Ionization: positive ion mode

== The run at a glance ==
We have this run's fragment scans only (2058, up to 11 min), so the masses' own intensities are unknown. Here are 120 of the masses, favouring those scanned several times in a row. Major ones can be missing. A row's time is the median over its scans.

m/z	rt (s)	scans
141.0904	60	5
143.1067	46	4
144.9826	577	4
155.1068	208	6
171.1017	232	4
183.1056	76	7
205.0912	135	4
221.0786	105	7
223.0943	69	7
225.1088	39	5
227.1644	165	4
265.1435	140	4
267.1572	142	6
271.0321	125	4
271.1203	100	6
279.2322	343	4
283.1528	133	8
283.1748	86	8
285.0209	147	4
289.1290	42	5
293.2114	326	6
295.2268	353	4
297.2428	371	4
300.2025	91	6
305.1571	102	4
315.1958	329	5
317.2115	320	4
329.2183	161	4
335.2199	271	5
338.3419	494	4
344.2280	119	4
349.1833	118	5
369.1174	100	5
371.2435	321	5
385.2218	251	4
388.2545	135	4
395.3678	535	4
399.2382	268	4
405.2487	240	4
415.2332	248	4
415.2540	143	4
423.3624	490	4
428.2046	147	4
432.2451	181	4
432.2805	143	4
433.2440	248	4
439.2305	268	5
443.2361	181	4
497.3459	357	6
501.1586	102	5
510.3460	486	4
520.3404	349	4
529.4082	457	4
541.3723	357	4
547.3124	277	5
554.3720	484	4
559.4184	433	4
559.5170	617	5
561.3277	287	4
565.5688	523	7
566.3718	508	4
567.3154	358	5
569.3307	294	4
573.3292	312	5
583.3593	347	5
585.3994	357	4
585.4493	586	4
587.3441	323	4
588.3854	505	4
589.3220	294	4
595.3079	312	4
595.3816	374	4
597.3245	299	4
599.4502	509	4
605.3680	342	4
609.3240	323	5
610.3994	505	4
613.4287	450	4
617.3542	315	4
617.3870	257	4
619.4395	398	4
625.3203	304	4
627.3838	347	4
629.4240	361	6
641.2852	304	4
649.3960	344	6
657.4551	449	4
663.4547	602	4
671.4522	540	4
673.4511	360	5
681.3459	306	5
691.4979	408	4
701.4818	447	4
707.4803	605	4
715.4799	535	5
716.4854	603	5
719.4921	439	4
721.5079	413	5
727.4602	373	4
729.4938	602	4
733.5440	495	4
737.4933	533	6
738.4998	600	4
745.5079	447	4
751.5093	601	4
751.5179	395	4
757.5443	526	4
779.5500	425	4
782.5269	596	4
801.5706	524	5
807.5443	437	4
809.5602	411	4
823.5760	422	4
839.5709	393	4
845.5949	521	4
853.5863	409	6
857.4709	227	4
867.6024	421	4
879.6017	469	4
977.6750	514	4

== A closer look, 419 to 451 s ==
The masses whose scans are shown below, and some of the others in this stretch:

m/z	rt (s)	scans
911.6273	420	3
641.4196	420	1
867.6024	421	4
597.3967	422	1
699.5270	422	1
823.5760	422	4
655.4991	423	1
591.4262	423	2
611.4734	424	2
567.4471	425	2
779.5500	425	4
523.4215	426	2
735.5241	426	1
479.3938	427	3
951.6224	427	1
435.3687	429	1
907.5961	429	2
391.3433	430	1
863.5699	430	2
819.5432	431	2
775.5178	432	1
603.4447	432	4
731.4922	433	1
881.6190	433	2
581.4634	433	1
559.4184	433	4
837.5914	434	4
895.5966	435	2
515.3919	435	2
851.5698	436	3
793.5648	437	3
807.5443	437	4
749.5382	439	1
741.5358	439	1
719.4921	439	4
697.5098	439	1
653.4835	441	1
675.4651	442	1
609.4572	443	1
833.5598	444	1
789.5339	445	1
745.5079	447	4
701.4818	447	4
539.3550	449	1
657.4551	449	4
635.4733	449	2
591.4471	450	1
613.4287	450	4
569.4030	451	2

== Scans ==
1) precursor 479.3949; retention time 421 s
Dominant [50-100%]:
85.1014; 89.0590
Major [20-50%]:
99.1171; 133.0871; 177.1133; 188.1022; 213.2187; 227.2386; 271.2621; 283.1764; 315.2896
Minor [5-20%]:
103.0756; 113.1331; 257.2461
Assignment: Likely formula C26H54O7 ([M+H]+, ion C26H55O7+). Confidence 0.89. Likely class: Organooxygen compounds.
Annotated peaks:
315.2896 C19H39O3+
271.2621 C17H35O2+
257.2461 C16H33O2+
113.1331 C8H17+
103.0756 C5H11O2+
99.1171 C7H15+
85.1014 C6H13+
Chance of each structure for C26H54O7 [M+H]+:
3,6,9,12,15,18-Hexaoxadotriacontan-1-ol, CCCCCCCCCCCCCCOCCOCCOCCOCCOCCOCCO (26%)
CCCCCCCCCCCCCOCCOCCOCCOCCOCCOCCOC (8%)
none of these (66%)

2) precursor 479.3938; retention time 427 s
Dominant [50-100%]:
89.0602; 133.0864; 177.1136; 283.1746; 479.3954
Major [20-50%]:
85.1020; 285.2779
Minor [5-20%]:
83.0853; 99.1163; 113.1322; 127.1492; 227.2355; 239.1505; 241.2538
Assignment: Likely formula C26H54O7 ([M+H]+, ion C26H55O7+). Confidence 0.97.
Annotated peaks:
479.3954 precursor
285.2779 C18H37O2+
283.1746 C12H27O7+
227.2355 C15H31O+
113.1322 C8H17+
99.1163 C7H15+
85.1020 C6H13+
83.0853 C6H11+
Chance of each structure for C26H54O7 [M+H]+:
3,6,9,12,15,18-Hexaoxadotriacontan-1-ol, CCCCCCCCCCCCCCOCCOCCOCCOCCOCCOCCO (47%)
none of these (53%)

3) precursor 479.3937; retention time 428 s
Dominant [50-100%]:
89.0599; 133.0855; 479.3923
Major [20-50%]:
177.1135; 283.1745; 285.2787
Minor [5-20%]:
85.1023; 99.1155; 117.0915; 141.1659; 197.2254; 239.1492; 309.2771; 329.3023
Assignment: Likely formula C26H54O7 ([M+H]+, ion C26H55O7+). Confidence 0.97.
Annotated peaks:
479.3923 precursor
285.2787 C18H37O2+
283.1745 C12H27O7+
239.1492 C10H23O6+
197.2254 C14H29+
117.0915 C6H13O2+
Chance of each structure for C26H54O7 [M+H]+:
3,6,9,12,15,18-Hexaoxadotriacontan-1-ol, CCCCCCCCCCCCCCOCCOCCOCCOCCOCCOCCO (47%)
none of these (53%)

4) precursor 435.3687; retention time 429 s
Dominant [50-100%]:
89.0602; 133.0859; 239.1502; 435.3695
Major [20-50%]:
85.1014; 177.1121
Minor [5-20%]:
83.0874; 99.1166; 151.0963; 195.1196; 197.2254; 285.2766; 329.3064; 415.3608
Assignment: Likely formula C24H50O6 ([M+H]+, ion C24H51O6+). Confidence 0.95. Likely class: Organooxygen compounds.
Annotated peaks:
435.3695 precursor
197.2254 C14H29+
151.0963 C6H15O4+
99.1166 C7H15+
85.1014 C6H13+
Chance of each structure for C24H50O6 [M+H]+:
CCCCCCCCCCCCCCOCCOCCOCCOCCOCCO (47%)
none of these (53%)

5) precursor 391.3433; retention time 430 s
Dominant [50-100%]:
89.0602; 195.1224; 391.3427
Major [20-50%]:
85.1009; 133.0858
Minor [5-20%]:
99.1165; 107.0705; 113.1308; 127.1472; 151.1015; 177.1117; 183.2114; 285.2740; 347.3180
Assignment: Likely formula C22H46O5 ([M+H]+, ion C22H47O5+). Confidence 0.96.
Annotated peaks:
391.3427 precursor
195.1224 C8H19O5+
127.1472 C9H19+
107.0705 C4H11O3+
99.1165 C7H15+
85.1009 C6H13+
Chance of each structure for C22H46O5 [M+H]+:
2-[2-[2-(2-tetradecoxyethoxy)ethoxy]ethoxy]ethanol, CCCCCCCCCCCCCCOCCOCCOCCOCCO (48%)
none of these (52%)

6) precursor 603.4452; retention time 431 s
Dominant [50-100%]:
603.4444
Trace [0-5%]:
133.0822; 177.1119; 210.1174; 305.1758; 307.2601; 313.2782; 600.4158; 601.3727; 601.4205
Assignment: Tentative composition C31H64NaO9+. Another ion of the same compound would help confirm this.

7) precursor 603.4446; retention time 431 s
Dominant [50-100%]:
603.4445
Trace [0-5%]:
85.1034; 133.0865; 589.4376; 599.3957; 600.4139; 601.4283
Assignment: Tentative composition C31H64NaO9+. Another ion of the same compound would help confirm this.

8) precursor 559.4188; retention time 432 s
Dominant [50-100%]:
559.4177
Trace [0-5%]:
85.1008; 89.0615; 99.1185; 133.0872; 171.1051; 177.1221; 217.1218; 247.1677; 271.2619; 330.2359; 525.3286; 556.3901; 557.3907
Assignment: Tentative composition C29H60NaO8+. This scan alone may not settle the call.

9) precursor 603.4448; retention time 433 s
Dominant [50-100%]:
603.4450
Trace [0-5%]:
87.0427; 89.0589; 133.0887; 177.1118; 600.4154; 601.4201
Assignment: Tentative composition C31H64NaO9+. Another ion of the same compound would help confirm this.

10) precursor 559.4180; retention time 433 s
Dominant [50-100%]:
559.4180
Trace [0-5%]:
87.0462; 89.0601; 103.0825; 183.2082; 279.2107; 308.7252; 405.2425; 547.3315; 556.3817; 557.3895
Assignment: Tentative composition C29H60NaO8+. This scan alone may not settle the call.

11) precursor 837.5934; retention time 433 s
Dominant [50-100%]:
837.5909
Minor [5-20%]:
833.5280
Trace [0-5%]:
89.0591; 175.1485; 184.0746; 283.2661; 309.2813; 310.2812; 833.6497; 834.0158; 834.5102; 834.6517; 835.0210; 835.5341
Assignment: Low-mass fragments fit 89.0591 C4H9O2+.

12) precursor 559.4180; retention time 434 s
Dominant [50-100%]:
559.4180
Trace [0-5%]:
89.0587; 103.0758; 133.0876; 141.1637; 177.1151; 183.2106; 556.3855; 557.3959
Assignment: Tentative composition C29H60NaO8+. This scan alone may not settle the call.

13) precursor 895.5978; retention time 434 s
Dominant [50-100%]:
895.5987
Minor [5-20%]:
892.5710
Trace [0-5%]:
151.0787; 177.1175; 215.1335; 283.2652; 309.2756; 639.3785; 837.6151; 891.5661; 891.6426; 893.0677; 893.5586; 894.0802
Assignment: Tentative composition C44H88NaO16+. Another ion of the same compound would help confirm this.

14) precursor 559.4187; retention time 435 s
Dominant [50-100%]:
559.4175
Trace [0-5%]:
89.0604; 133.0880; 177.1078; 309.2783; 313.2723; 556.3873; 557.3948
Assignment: Tentative composition C29H60NaO8+. This scan alone may not settle the call.

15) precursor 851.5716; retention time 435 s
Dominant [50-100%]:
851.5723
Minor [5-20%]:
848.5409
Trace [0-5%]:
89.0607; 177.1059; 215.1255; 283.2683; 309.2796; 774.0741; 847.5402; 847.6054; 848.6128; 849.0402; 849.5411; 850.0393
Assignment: Tentative composition C42H84NaO15+. Another ion of the same compound would help confirm this.

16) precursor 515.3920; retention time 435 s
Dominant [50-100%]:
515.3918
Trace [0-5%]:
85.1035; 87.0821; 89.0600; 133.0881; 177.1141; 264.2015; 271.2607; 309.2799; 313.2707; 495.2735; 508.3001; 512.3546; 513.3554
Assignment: Tentative composition C27H56NaO7+. This scan alone may not settle the call.

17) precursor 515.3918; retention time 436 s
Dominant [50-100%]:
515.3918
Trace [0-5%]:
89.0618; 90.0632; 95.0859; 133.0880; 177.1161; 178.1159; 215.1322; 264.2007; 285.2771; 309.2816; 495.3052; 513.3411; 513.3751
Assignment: Tentative composition C27H56NaO7+. This scan alone may not settle the call.

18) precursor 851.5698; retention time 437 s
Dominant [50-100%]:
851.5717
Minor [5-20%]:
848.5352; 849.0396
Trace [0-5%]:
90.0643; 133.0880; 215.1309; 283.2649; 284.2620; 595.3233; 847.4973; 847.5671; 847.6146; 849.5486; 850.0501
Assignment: Tentative composition C42H84NaO15+. Another ion of the same compound would help confirm this.

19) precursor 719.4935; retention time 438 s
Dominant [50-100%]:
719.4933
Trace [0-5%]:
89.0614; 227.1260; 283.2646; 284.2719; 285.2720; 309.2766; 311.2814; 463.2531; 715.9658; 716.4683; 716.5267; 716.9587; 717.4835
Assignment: Tentative composition C36H72NaO12+. This scan alone may not settle the call.

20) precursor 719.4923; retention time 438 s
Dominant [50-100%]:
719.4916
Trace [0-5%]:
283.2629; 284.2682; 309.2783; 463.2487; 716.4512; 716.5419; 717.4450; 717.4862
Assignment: Tentative composition C36H72NaO12+. This scan alone may not settle the call.

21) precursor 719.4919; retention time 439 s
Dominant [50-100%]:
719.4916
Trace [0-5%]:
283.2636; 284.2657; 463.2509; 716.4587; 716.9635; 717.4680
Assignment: Tentative composition C36H72NaO12+. This scan alone may not settle the call.

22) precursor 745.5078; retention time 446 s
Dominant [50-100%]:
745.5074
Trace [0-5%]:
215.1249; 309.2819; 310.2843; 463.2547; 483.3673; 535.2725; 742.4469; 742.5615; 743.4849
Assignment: Tentative composition C38H74NaO12+.

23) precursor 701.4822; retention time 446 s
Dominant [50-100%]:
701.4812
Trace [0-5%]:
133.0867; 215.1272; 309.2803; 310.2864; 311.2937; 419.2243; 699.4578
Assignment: Tentative composition C36H70NaO11+. Confidence 0.75.
Annotated peaks:
701.4812 precursor
419.2243 C18H36NaO9+
311.2937 C20H39O2+
215.1272 C11H19O4+
133.0867 C6H13O3+

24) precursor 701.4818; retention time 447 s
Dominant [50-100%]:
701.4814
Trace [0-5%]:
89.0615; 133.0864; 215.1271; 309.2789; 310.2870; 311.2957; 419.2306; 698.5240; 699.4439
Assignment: Tentatively CCCCCCCCC=CCCCCCCCC(=O)OCCOCCOCCOCCOCCOCCOCCOCCOCCO or a related isomer (C36H70O11, [M+Na]+). Confidence 0.54.
Annotated peaks:
701.4814 precursor
309.2789 C20H37O2+
215.1271 C11H19O4+
133.0864 C6H13O3+

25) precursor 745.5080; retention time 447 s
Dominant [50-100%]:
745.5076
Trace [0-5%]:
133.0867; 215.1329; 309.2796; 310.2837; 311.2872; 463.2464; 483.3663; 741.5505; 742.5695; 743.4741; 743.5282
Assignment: Tentative composition C38H74NaO12+. This scan alone may not settle the call.

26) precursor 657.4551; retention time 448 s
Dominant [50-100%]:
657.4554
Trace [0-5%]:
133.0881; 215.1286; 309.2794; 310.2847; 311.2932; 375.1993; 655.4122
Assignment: Tentatively CCCCCCCCC=CCCCCCCCC(=O)OCCOCCOCCOCCOCCOCCOCCOCCO or a related isomer (C34H66O10, [M+Na]+). Confidence 0.69.
Annotated peaks:
657.4554 precursor
311.2932 C20H39O2+
309.2794 C20H37O2+

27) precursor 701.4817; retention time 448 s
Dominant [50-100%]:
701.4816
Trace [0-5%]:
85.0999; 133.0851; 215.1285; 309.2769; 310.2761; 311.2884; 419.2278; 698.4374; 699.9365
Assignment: Tentatively CCCCCCCCC=CCCCCCCCC(=O)OCCOCCOCCOCCOCCOCCOCCOCCOCCO or a related isomer (C36H70O11, [M+Na]+). Confidence 0.51.
Annotated peaks:
701.4816 precursor
419.2278 C20H35O9+
133.0851 C6H13O3+

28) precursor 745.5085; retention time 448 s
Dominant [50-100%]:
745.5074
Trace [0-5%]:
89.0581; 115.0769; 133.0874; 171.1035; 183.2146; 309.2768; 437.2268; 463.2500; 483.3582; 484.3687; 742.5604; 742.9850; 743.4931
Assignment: Ion formula C38H74NaO12+; adduct and structure open. This scan alone may not settle the call.

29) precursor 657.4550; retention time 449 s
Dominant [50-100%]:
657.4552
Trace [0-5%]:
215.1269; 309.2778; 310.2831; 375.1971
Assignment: Tentatively CCCCCCCCC=CCCCCCCCC(=O)OCCOCCOCCOCCOCCOCCOCCOCCO or a related isomer (C34H66O10, [M+Na]+). Confidence 0.67.
Annotated peaks:
657.4552 precursor
375.1971 C16H32NaO8+
309.2778 C20H37O2+
215.1269 C11H19O4+

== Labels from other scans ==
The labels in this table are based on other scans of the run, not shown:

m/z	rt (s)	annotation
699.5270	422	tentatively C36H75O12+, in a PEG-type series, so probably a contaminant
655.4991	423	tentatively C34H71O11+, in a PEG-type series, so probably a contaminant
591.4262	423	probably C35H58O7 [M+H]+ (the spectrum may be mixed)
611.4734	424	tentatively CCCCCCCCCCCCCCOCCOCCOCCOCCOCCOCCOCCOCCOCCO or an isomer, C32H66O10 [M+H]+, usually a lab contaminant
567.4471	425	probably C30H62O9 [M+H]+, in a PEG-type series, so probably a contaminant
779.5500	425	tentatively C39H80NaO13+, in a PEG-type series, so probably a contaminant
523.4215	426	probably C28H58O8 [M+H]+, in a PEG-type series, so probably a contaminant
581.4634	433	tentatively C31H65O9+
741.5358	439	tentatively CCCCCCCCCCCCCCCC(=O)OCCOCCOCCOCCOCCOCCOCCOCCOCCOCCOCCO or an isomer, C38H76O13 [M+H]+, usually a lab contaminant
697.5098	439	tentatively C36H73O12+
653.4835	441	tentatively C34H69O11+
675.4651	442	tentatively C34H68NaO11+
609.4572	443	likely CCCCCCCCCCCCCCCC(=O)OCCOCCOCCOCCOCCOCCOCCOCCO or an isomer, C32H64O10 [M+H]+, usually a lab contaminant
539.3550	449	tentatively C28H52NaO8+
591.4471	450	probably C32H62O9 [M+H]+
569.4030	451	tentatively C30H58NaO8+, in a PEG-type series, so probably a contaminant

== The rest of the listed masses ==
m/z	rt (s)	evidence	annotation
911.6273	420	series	probably an ethoxylated polymer, in a series with steps of C2H4O
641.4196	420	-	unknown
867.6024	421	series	probably an ethoxylated polymer, in a series with steps of C2H4O
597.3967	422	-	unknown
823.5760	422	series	probably an ethoxylated polymer, in a series with steps of C2H4O
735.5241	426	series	probably an ethoxylated polymer, in a series with steps of C2H4O
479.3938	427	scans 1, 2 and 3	probably C26H54O7 [M+H]+, in a PEG-type series, so probably a contaminant
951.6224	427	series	probably an ethoxylated polymer, in a series with steps of C2H4O
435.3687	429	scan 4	probably C24H50O6 [M+H]+, in a PEG-type series, so probably a contaminant
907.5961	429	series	probably an ethoxylated polymer, in a series with steps of C2H4O
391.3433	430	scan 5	probably C22H46O5 [M+H]+, in a PEG-type series, so probably a contaminant
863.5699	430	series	probably an ethoxylated polymer, in a series with steps of C2H4O
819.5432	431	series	probably an ethoxylated polymer, in a series with steps of C2H4O
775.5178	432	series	probably an ethoxylated polymer, in a series with steps of C2H4O
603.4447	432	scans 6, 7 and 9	tentatively C31H64NaO9+, in a PEG-type series, so probably a contaminant
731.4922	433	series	probably an ethoxylated polymer, in a series with steps of C2H4O
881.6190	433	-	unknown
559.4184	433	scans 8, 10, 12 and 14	tentatively C29H60NaO8+, in a PEG-type series, so probably a contaminant
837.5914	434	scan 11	unknown
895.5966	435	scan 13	tentatively C44H88NaO16+
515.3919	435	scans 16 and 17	tentatively C27H56NaO7+, in a PEG-type series, so probably a contaminant
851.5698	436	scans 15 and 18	tentatively C42H84NaO15+
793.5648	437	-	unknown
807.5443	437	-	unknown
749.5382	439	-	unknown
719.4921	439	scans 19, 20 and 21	tentatively C36H72NaO12+
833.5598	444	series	probably an ethoxylated polymer, in a series with steps of C2H4O
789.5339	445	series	probably an ethoxylated polymer, in a series with steps of C2H4O
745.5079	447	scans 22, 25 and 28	tentatively C38H74NaO12+, in a PEG-type series, so probably a contaminant
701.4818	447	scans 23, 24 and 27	tentatively CCCCCCCCC=CCCCCCCCC(=O)OCCOCCOCCOCCOCCOCCOCCOCCOCCO or an isomer, C36H70O11 [M+Na]+, usually a lab contaminant
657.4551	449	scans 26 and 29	tentatively CCCCCCCCC=CCCCCCCCC(=O)OCCOCCOCCOCCOCCOCCOCCOCCO or an isomer, C34H66O10 [M+Na]+, usually a lab contaminant
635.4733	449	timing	probably [M+H]+ of the molecule that gives 657.4551 (C34H66O10), usually a lab contaminant
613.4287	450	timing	probably [M+Na]+ of the molecule that gives 591.4471 (C32H62O9)

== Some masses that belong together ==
- At 449 s, 2 masses probably come from one molecule, tentatively CCCCCCCCC=CCCCCCCCC(=O)OCCOCCOCCOCCOCCOCCOCCOCCO or an isomer (C34H66O10), usually a lab contaminant: 657.4551 [M+Na]+ and 635.4733 [M+H]+.
- At 450 s, 2 masses probably come from one molecule, C32H62O9: 591.4471 [M+H]+ and 613.4287 [M+Na]+.